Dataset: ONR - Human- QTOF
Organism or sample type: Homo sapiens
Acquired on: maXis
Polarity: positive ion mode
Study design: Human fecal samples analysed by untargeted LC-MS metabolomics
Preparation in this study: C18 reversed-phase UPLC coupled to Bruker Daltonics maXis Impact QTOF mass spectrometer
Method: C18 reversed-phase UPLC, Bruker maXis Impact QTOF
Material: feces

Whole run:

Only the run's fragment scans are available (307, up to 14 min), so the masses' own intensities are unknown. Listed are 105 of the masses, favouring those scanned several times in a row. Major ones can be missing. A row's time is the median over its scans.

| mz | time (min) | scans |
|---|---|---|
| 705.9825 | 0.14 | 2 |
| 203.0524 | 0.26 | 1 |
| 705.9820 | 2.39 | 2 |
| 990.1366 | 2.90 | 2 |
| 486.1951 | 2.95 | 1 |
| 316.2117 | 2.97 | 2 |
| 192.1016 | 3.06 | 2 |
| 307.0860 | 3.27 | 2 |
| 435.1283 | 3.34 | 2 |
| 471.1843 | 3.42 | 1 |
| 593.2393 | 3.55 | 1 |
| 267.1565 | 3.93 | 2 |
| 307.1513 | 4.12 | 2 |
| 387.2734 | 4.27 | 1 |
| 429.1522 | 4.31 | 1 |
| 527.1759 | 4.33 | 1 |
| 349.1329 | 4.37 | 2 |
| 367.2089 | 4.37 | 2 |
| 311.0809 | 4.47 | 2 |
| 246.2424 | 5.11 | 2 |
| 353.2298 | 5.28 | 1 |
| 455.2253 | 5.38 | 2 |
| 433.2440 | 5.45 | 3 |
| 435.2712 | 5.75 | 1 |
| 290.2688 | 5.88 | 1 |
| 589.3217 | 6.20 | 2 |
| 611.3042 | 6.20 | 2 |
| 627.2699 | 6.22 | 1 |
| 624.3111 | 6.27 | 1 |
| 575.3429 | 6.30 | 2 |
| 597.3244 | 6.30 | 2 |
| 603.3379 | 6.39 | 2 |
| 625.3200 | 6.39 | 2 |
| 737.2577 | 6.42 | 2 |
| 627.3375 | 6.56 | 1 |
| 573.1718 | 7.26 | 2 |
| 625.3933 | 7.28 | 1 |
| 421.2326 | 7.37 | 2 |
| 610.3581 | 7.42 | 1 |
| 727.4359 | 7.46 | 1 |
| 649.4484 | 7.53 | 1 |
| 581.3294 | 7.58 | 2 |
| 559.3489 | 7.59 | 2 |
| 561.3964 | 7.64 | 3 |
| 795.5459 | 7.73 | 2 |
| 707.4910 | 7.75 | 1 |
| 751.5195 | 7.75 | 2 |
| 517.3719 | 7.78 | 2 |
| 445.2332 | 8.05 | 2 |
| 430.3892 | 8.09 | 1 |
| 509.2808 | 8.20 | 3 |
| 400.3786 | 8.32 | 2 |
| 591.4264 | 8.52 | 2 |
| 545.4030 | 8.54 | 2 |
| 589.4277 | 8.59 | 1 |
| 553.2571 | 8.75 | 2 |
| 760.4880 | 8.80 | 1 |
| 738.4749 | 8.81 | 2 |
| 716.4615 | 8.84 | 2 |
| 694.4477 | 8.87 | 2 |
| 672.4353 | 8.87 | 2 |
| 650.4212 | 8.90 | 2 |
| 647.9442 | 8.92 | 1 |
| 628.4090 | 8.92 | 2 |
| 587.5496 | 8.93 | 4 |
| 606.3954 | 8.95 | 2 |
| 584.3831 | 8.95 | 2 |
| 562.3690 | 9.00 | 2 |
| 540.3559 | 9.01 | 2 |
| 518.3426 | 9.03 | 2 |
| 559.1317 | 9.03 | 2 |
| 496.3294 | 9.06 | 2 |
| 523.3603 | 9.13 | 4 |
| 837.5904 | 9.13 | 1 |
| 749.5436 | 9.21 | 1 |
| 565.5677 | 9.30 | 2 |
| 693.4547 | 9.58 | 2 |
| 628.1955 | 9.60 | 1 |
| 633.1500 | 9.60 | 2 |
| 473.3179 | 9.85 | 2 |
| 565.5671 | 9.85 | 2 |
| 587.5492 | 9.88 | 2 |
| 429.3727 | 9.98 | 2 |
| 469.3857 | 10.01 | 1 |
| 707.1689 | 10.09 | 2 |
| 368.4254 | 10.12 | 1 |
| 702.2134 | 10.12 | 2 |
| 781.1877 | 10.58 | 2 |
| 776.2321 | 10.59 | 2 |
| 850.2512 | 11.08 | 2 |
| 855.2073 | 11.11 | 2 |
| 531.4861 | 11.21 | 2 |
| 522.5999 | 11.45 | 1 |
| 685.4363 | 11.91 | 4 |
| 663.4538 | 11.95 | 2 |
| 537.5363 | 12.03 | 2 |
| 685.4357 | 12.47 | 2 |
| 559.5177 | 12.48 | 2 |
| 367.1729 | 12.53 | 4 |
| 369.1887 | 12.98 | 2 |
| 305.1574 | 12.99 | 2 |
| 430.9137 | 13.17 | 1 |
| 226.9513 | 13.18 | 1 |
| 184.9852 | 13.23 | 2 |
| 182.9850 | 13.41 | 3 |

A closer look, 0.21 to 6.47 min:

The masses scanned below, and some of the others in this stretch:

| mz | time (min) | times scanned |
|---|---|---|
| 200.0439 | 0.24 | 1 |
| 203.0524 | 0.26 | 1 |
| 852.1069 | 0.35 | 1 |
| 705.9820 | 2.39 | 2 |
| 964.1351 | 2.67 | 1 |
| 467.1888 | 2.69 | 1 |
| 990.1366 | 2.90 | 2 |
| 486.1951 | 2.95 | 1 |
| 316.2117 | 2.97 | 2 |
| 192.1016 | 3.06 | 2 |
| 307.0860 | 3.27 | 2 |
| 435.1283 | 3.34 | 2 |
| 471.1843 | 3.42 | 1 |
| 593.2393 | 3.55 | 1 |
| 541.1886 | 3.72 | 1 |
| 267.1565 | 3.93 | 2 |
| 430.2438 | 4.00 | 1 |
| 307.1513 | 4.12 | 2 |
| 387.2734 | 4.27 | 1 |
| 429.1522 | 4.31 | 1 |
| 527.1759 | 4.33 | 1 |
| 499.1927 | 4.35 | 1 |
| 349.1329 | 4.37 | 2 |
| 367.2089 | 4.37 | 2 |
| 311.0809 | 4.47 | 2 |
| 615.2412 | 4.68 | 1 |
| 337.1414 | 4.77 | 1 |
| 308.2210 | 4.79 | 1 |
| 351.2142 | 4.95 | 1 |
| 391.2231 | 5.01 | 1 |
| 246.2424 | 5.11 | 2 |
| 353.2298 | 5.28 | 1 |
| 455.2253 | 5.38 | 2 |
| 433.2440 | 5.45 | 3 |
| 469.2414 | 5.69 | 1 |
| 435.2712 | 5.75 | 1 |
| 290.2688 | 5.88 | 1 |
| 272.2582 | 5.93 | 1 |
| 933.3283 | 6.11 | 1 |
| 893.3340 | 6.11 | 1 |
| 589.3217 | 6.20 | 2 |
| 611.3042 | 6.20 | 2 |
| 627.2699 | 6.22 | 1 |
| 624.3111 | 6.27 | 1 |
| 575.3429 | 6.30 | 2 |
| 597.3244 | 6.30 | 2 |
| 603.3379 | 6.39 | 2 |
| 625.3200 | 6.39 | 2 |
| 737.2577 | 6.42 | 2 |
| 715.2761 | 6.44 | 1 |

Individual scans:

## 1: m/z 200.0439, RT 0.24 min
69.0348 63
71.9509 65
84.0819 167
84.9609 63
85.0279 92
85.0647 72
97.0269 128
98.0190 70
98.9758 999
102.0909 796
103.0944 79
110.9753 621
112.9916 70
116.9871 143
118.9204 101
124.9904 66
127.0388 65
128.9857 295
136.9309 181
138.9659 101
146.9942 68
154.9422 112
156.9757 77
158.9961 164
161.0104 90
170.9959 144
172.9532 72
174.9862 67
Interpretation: Likely calcium adduct ion: CaC4H13N2O3Na+. Confidence 0.69.

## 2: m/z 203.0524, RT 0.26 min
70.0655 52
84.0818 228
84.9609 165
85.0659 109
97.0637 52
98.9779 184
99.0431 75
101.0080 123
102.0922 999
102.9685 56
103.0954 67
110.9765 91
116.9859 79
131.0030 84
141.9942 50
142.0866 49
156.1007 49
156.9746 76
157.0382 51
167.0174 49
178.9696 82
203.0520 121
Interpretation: Unassigned.

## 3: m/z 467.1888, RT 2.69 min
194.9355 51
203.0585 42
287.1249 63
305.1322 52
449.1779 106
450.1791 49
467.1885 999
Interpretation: Ion formula probably C21H32NaO10+.

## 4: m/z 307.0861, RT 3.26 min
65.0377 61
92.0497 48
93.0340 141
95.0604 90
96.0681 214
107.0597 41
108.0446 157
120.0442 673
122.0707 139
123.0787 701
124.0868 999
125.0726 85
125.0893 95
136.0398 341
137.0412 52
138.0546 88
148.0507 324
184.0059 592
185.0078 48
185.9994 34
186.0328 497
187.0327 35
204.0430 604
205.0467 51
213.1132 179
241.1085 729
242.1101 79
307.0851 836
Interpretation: Likely Cc1cc(C)nc(NS(=O)(=O)c2ccc(NC=O)cc2)n1 (C13H14N4O3S, [M+H]+). Confidence 0.72. Likely class: Benzene and substituted derivatives.
Peak assignments:
  65.0377 = C5H5+
  92.0497 = C6H6N+
  93.0340 = C6H5O+
  95.0604 = C5H7N2+
  107.0597 = C6H7N2+
  108.0446 = C6H6NO+
  120.0442 = C7H6NO+
  122.0707 = C6H8N3+
  123.0787 = C6H9N3+•
  124.0868 = C6H10N3+
  136.0398 = C7H6NO2+
  138.0546 = C7H8NO2+
  148.0507 = C7H6N3O+
  184.0059 = C7H6NO3S+
  186.0328 = C6H8N3O2S+
  204.0430 = C6H10N3O3S+
  213.1132 = C12H13N4+
  241.1085 = C13H13N4O+
  307.0851 = C13H15N4O3S+ (precursor)
Possible structures for C13H14N4O3S [M+H]+ (probability):
  Cc1cc(C)nc(NS(=O)(=O)c2ccc(NC=O)cc2)n1: 0.72
  something else: 0.28

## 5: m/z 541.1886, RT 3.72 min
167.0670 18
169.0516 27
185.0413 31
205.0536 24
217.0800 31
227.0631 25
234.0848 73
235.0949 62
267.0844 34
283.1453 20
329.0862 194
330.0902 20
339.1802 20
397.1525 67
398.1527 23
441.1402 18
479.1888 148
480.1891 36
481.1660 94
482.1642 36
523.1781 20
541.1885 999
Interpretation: Ion C23H34NaO13+, likely [M+Na]+ of C23H34O13; structure open. Confidence 0.95.
Peak assignments:
  167.0670 = C7H12NaO3+
  185.0413 = C6H10NaO5+
  234.0848 = C11H15NaO4+•
  397.1525 = C19H25O9+
  398.1527 = C17H27NaO9+•
  479.1888 = C22H32NaO10+
  481.1660 = C21H30NaO11+
  523.1781 = C23H32NaO12+
  541.1885 = C23H34NaO13+ (precursor)
Possible structures for C23H34O13 [M+Na]+ (probability):
  COc1cc(CCCO)cc(OC)c1OC1OC(COC(=O)CC(C)(O)CC(=O)O)C(O)C(O)C1O (in silico): 0.21
  something else: 0.79

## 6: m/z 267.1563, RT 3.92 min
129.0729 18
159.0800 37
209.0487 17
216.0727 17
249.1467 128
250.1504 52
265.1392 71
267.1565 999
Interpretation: [M+Na]+ of C13H24O4; a weak lead is Brassylic acid, O=C(O)CCCCCCCCCCCC(=O)O or something close to it.

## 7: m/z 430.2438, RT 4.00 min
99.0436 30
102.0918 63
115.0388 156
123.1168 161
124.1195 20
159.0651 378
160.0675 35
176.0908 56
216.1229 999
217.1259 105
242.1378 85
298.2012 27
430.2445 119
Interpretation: Likely COC(=O)CCC(=O)OCCN1C(C)(C)CC(OC(=O)CCC(=O)OC)CC1(C)C (C21H35NO8, [M+H]+). Confidence 0.78.
Peak assignments:
  102.0918 = C5H12NO+
  115.0388 = C5H7O3+
  123.1168 = C9H15+
  159.0651 = C7H11O4+
  176.0908 = C7H14NO4+
  216.1229 = C10H18NO4+
  242.1378 = C12H20NO4+
  430.2445 = C21H36NO8+ (precursor)
Possible structures for C21H35NO8 [M+H]+ (probability):
  COC(=O)CCC(=O)OCCN1C(C)(C)CC(OC(=O)CCC(=O)OC)CC1(C)C: 0.78
  something else: 0.22

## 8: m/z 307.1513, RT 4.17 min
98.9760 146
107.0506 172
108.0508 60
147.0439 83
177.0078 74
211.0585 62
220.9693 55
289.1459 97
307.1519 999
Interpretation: Ion formula probably C15H24NaO5+. A better scan would help confirm this.

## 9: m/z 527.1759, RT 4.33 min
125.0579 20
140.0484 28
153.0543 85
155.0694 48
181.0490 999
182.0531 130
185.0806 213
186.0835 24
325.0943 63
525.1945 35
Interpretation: [M+H]+ of C24H30O13; a weak lead is COc1cc(C(=O)OCC2OC(Oc3cc(OC)c(OC)c(OC)c3)C(O)C(O)C2O)cc(OC)c1O or something close to it. Confidence 0.53. Likely class: Tannins.
Peak assignments:
  153.0543 = C8H9O3+
  155.0694 = C8H11O3+
  181.0490 = C9H9O4+
  185.0806 = C9H13O4+
  325.0943 = C15H17O8+
Possible structures for C24H30O13 [M+H]+ (probability):
  COc1cc(C(=O)OCC2OC(Oc3cc(OC)c(OC)c(OC)c3)C(O)C(O)C2O)cc(OC)c1O: 0.12
  COc1cc(OC)c(OC2OC(COC(=O)c3cc(OC)c(O)c(OC)c3)C(O)C(O)C2O)c(OC)c1 (in silico): 0.04
  something else: 0.84

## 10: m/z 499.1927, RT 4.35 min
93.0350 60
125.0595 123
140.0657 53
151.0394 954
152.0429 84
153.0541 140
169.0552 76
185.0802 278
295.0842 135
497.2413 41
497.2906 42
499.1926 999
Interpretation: Ion C25H32NaO9+, likely [M+Na]+ of C25H32O9; structure open. This ion alone may not settle the call. Confidence 0.90.
Peak assignments:
  125.0595 = C7H9O2+
  151.0394 = C8H7O3+
  153.0541 = C8H9O3+
  185.0802 = C9H13O4+
  499.1926 = C25H32NaO9+ (precursor)

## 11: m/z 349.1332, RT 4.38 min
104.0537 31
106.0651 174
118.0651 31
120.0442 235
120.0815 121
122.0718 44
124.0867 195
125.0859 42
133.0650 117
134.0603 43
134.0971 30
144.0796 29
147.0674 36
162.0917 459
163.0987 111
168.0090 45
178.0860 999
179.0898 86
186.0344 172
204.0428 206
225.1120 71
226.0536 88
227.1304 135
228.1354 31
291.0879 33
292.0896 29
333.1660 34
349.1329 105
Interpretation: Ion C16H21N4O3S+, likely [M+H]+ of C16H20N4O3S; structure open. Confidence 0.98. Likely class: Benzene and substituted derivatives.
Peak assignments:
  106.0651 = C7H8N+
  120.0442 = C7H6NO+
  120.0815 = C8H10N+
  122.0718 = C6H8N3+
  124.0867 = C6H10N3+
  133.0650 = C9H9O+
  134.0603 = C8H8NO+
  162.0917 = C10H12NO+
  163.0987 = C8H11N4+
  178.0860 = C10H12NO2+
  204.0428 = C6H10N3O3S+
  225.1120 = C13H13N4+
  226.0536 = C10H12NO3S+
  349.1329 = C16H21N4O3S+ (precursor)
Possible structures for C16H20N4O3S [M+H]+ (probability):
  CC(=O)CCNc1ccc(S(=O)(=O)Nc2nc(C)cc(C)n2)cc1 (in silico): 0.10
  something else: 0.90

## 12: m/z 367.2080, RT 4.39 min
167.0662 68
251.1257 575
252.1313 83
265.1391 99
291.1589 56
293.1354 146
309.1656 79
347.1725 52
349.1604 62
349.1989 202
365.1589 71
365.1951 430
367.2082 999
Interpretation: Ion formula probably C18H32NaO6+. Confidence 0.51.
Peak assignments:
  251.1257 = C12H20NaO4+
  265.1391 = C13H22NaO4+
  293.1354 = C14H22NaO5+
  309.1656 = C15H26NaO5+
  349.1989 = C18H30NaO5+
  367.2082 = C18H32NaO6+ (precursor)

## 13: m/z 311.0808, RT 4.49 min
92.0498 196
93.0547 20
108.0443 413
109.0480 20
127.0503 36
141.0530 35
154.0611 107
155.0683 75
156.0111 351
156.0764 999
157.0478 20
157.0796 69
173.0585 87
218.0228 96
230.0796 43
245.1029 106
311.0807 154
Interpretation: Likely Sulfadimethoxine, COc1cc(NS(=O)(=O)c2ccc(N)cc2)nc(OC)n1 (C12H14N4O4S, [M+H]+). Confidence 0.79.
Peak assignments:
  92.0498 = C6H6N+
  108.0443 = C6H6NO+
  154.0611 = C6H8N3O2+
  156.0111 = C6H6NO2S+
  156.0764 = C6H10N3O2+
  218.0228 = C6H8N3O4S+
  245.1029 = C12H13N4O2+
  311.0807 = C12H15N4O4S+ (precursor)
Possible structures for C12H14N4O4S [M+H]+ (probability):
  Sulfadimethoxine, COc1cc(NS(=O)(=O)c2ccc(N)cc2)nc(OC)n1: 0.79
  sulphamoprine, COc1cc(OC)nc(NS(=O)(=O)c2ccc(N)cc2)n1: 0.09
  Sulfadoxine, COc1ncnc(NS(=O)(=O)c2ccc(N)cc2)c1OC: 0.05
  something else: 0.07

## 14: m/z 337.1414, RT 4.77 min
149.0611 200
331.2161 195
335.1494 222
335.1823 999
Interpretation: The ion is C19H22NaO4+. This ion alone may not settle the call.

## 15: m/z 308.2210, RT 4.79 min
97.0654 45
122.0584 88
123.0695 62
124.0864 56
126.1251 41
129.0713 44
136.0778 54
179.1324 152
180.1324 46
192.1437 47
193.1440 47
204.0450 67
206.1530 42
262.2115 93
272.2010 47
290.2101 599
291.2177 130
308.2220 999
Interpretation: Ion C18H30NO3+, likely [M+H]+ of C18H29NO3; structure open. A better scan would help confirm this. Confidence 0.79.
Peak assignments:
  97.0654 = C6H9O+
  206.1530 = C13H20NO+
  272.2010 = C18H26NO+
  290.2101 = C18H28NO2+
  291.2177 = C18H29NO2+•
  308.2220 = C18H30NO3+ (precursor)

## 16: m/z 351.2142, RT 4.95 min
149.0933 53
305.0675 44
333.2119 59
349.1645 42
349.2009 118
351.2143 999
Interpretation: Ion formula probably C18H32NaO5+. A better scan would help confirm this.

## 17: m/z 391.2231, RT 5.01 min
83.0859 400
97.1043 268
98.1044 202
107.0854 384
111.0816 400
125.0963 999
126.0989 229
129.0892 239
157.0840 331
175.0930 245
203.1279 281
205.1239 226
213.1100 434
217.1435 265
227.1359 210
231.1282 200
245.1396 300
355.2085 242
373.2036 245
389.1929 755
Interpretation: By mass alone: 111.0816 C7H11O+, 107.0854 C8H11+, 83.0859 C6H11+.

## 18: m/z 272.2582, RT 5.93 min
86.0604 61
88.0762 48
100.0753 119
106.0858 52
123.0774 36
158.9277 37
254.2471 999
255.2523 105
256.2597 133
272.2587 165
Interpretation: Ion C16H34NO2+, likely [M+H]+ of C16H33NO2; structure open. Confidence 0.79.
Peak assignments:
  86.0604 = C4H8NO+
  88.0762 = C4H10NO+
  100.0753 = C5H10NO+
  106.0858 = C4H12NO2+
  254.2471 = C16H32NO+
  272.2587 = C16H34NO2+ (precursor)
Possible structures for C16H33NO2 [M+H]+ (probability):
  CCCCCCCCCCCCN1CCOC(O)C1 (in silico): 0.11
  something else: 0.89

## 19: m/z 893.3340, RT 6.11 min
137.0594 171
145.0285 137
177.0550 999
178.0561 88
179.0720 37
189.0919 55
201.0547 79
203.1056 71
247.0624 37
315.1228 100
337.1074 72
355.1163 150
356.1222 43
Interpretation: The ion is C50H53O15+. Confidence 0.94.
Peak assignments:
  137.0594 = C8H9O2+
  145.0285 = C9H5O2+
  177.0550 = C10H9O3+
  189.0919 = C12H13O2+
  201.0547 = C12H9O3+
  203.1056 = C13H15O2+
  315.1228 = C18H19O5+
  337.1074 = C20H17O5+
  355.1163 = C20H19O6+

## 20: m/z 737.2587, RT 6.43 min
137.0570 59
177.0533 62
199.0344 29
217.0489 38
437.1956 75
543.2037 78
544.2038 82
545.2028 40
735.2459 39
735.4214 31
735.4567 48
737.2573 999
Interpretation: Ion C40H42NaO12+, likely [M+Na]+ of C40H42O12; structure open. Confidence 0.91.
Peak assignments:
  137.0570 = C6H10NaO2+
  177.0533 = C8H10NaO3+
  543.2037 = C32H31O8+
  737.2573 = C40H42NaO12+ (precursor)
Possible structures for C40H42O12 [M+Na]+ (probability):
  COc1cc(C=CC(=O)OCC(Cc2ccc(O)c(OC)c2)C(COC(=O)C=Cc2ccc(O)c(OC)c2)Cc2ccc(O)c(OC)c2)ccc1O: 0.38
  COc1ccc(C=CC(=O)OCC(Cc2ccc(O)c(OC)c2)C(COC(=O)C=Cc2ccc(O)c(OC)c2)Cc2ccc(O)c(OC)c2)cc1O: 0.14
  something else: 0.48

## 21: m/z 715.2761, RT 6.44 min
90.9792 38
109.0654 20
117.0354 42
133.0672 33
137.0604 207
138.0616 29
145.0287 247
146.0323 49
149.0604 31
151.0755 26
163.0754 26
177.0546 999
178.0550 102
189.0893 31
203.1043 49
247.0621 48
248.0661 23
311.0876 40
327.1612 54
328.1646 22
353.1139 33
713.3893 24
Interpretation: Elutes with scan 20, and the two masses fit one molecule, C40H42O12, as [M+Na]+ there and [M+H]+ here. Likely COc1cc(C=CC(=O)OCC(Cc2ccc(O)c(OC)c2)C(COC(=O)C=Cc2ccc(O)c(OC)c2)Cc2ccc(O)c(OC)c2)ccc1O (C40H42O12, [M+H]+). Confidence 0.71. Likely class: Dibenzylbutane lignans.
Peak assignments:
  137.0604 = C8H9O2+
  145.0287 = C9H5O2+
  177.0546 = C10H9O3+ feruloyl acylium
  247.0621 = C13H11O5+
  327.1612 = C20H23O4+
Possible structures for C40H42O12 [M+H]+ (probability):
  COc1cc(C=CC(=O)OCC(Cc2ccc(O)c(OC)c2)C(COC(=O)C=Cc2ccc(O)c(OC)c2)Cc2ccc(O)c(OC)c2)ccc1O: 0.71
  COc1ccc(C=CC(=O)OCC(Cc2ccc(O)c(OC)c2)C(COC(=O)C=Cc2ccc(O)c(OC)c2)Cc2ccc(O)c(OC)c2)cc1O: 0.04
  something else: 0.25

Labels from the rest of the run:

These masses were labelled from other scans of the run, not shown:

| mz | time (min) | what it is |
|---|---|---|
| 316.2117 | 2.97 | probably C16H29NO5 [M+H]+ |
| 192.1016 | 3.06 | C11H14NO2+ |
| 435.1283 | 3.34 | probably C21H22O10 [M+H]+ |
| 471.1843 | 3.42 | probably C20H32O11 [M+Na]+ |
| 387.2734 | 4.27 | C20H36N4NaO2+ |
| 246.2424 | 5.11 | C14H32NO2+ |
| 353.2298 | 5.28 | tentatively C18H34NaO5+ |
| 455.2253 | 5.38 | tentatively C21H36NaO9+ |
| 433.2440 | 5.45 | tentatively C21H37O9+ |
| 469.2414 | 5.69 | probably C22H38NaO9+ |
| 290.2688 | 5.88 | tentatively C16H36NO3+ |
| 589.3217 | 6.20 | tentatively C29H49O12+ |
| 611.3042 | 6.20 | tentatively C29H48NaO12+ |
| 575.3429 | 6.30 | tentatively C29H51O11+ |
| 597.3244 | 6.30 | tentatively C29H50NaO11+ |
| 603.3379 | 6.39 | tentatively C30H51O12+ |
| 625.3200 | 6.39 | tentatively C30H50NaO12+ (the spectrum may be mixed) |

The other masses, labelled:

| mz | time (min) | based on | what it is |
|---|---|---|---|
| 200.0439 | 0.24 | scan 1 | probably a calcium adduct ion |
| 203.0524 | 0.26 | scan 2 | unassigned |
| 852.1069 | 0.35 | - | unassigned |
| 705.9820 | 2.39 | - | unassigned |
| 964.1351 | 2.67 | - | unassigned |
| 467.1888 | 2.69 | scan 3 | tentatively C21H32NaO10+ |
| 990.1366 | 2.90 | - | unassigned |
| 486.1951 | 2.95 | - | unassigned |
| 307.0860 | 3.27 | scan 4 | likely Cc1cc(C)nc(NS(=O)(=O)c2ccc(NC=O)cc2)n1, C13H14N4O3S [M+H]+ |
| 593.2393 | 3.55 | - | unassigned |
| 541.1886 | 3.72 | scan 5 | probably C23H34O13 [M+Na]+ |
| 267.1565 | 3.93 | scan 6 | tentatively Brassylic acid or an isomer, C13H24O4 [M+Na]+, usually a lab contaminant |
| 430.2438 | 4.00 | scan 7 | likely COC(=O)CCC(=O)OCCN1C(C)(C)CC(OC(=O)CCC(=O)OC)CC1(C)C, C21H35NO8 [M+H]+, usually a lab contaminant |
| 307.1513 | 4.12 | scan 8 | tentatively C15H24NaO5+ |
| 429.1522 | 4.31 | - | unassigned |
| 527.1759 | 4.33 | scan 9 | tentatively COc1cc(C(=O)OCC2OC(Oc3cc(OC)c(OC)c(OC)c3)C(O)C(O)C2O)cc(OC)c1O or an isomer, C24H30O13 [M+H]+ |
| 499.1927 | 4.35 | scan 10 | probably C25H32O9 [M+Na]+ |
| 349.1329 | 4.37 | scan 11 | probably C16H20N4O3S [M+H]+ |
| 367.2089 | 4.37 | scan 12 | tentatively C18H32NaO6+ |
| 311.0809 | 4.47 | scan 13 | likely Sulfadimethoxine, C12H14N4O4S [M+H]+, often an added standard |
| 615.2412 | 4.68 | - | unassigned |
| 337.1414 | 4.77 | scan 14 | probably C19H22NaO4+ |
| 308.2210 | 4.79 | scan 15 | probably C18H29NO3 [M+H]+ |
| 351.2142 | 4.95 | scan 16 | tentatively C18H32NaO5+ |
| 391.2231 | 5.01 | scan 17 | unassigned |
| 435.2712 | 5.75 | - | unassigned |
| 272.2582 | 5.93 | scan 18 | probably C16H33NO2 [M+H]+ |
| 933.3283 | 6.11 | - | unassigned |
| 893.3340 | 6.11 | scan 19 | C50H53O15+ |
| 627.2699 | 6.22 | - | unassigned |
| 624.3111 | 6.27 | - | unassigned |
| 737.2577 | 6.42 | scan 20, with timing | probably [M+Na]+ of the molecule that gives 715.2761 (C40H42O12) |
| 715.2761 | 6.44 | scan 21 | likely COc1cc(C=CC(=O)OCC(Cc2ccc(O)c(OC)c2)C(COC(=O)C=Cc2ccc(O)c(OC)c2)Cc2ccc(O)c(OC)c2)ccc1O, C40H42O12 [M+H]+ |

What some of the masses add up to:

- At 6.44 min, 2 masses probably come from one molecule, likely COc1cc(C=CC(=O)OCC(Cc2ccc(O)c(OC)c2)C(COC(=O)C=Cc2ccc(O)c(OC)c2)Cc2ccc(O)c(OC)c2)ccc1O (C40H42O12): 715.2761 [M+H]+ and 737.2577 [M+Na]+.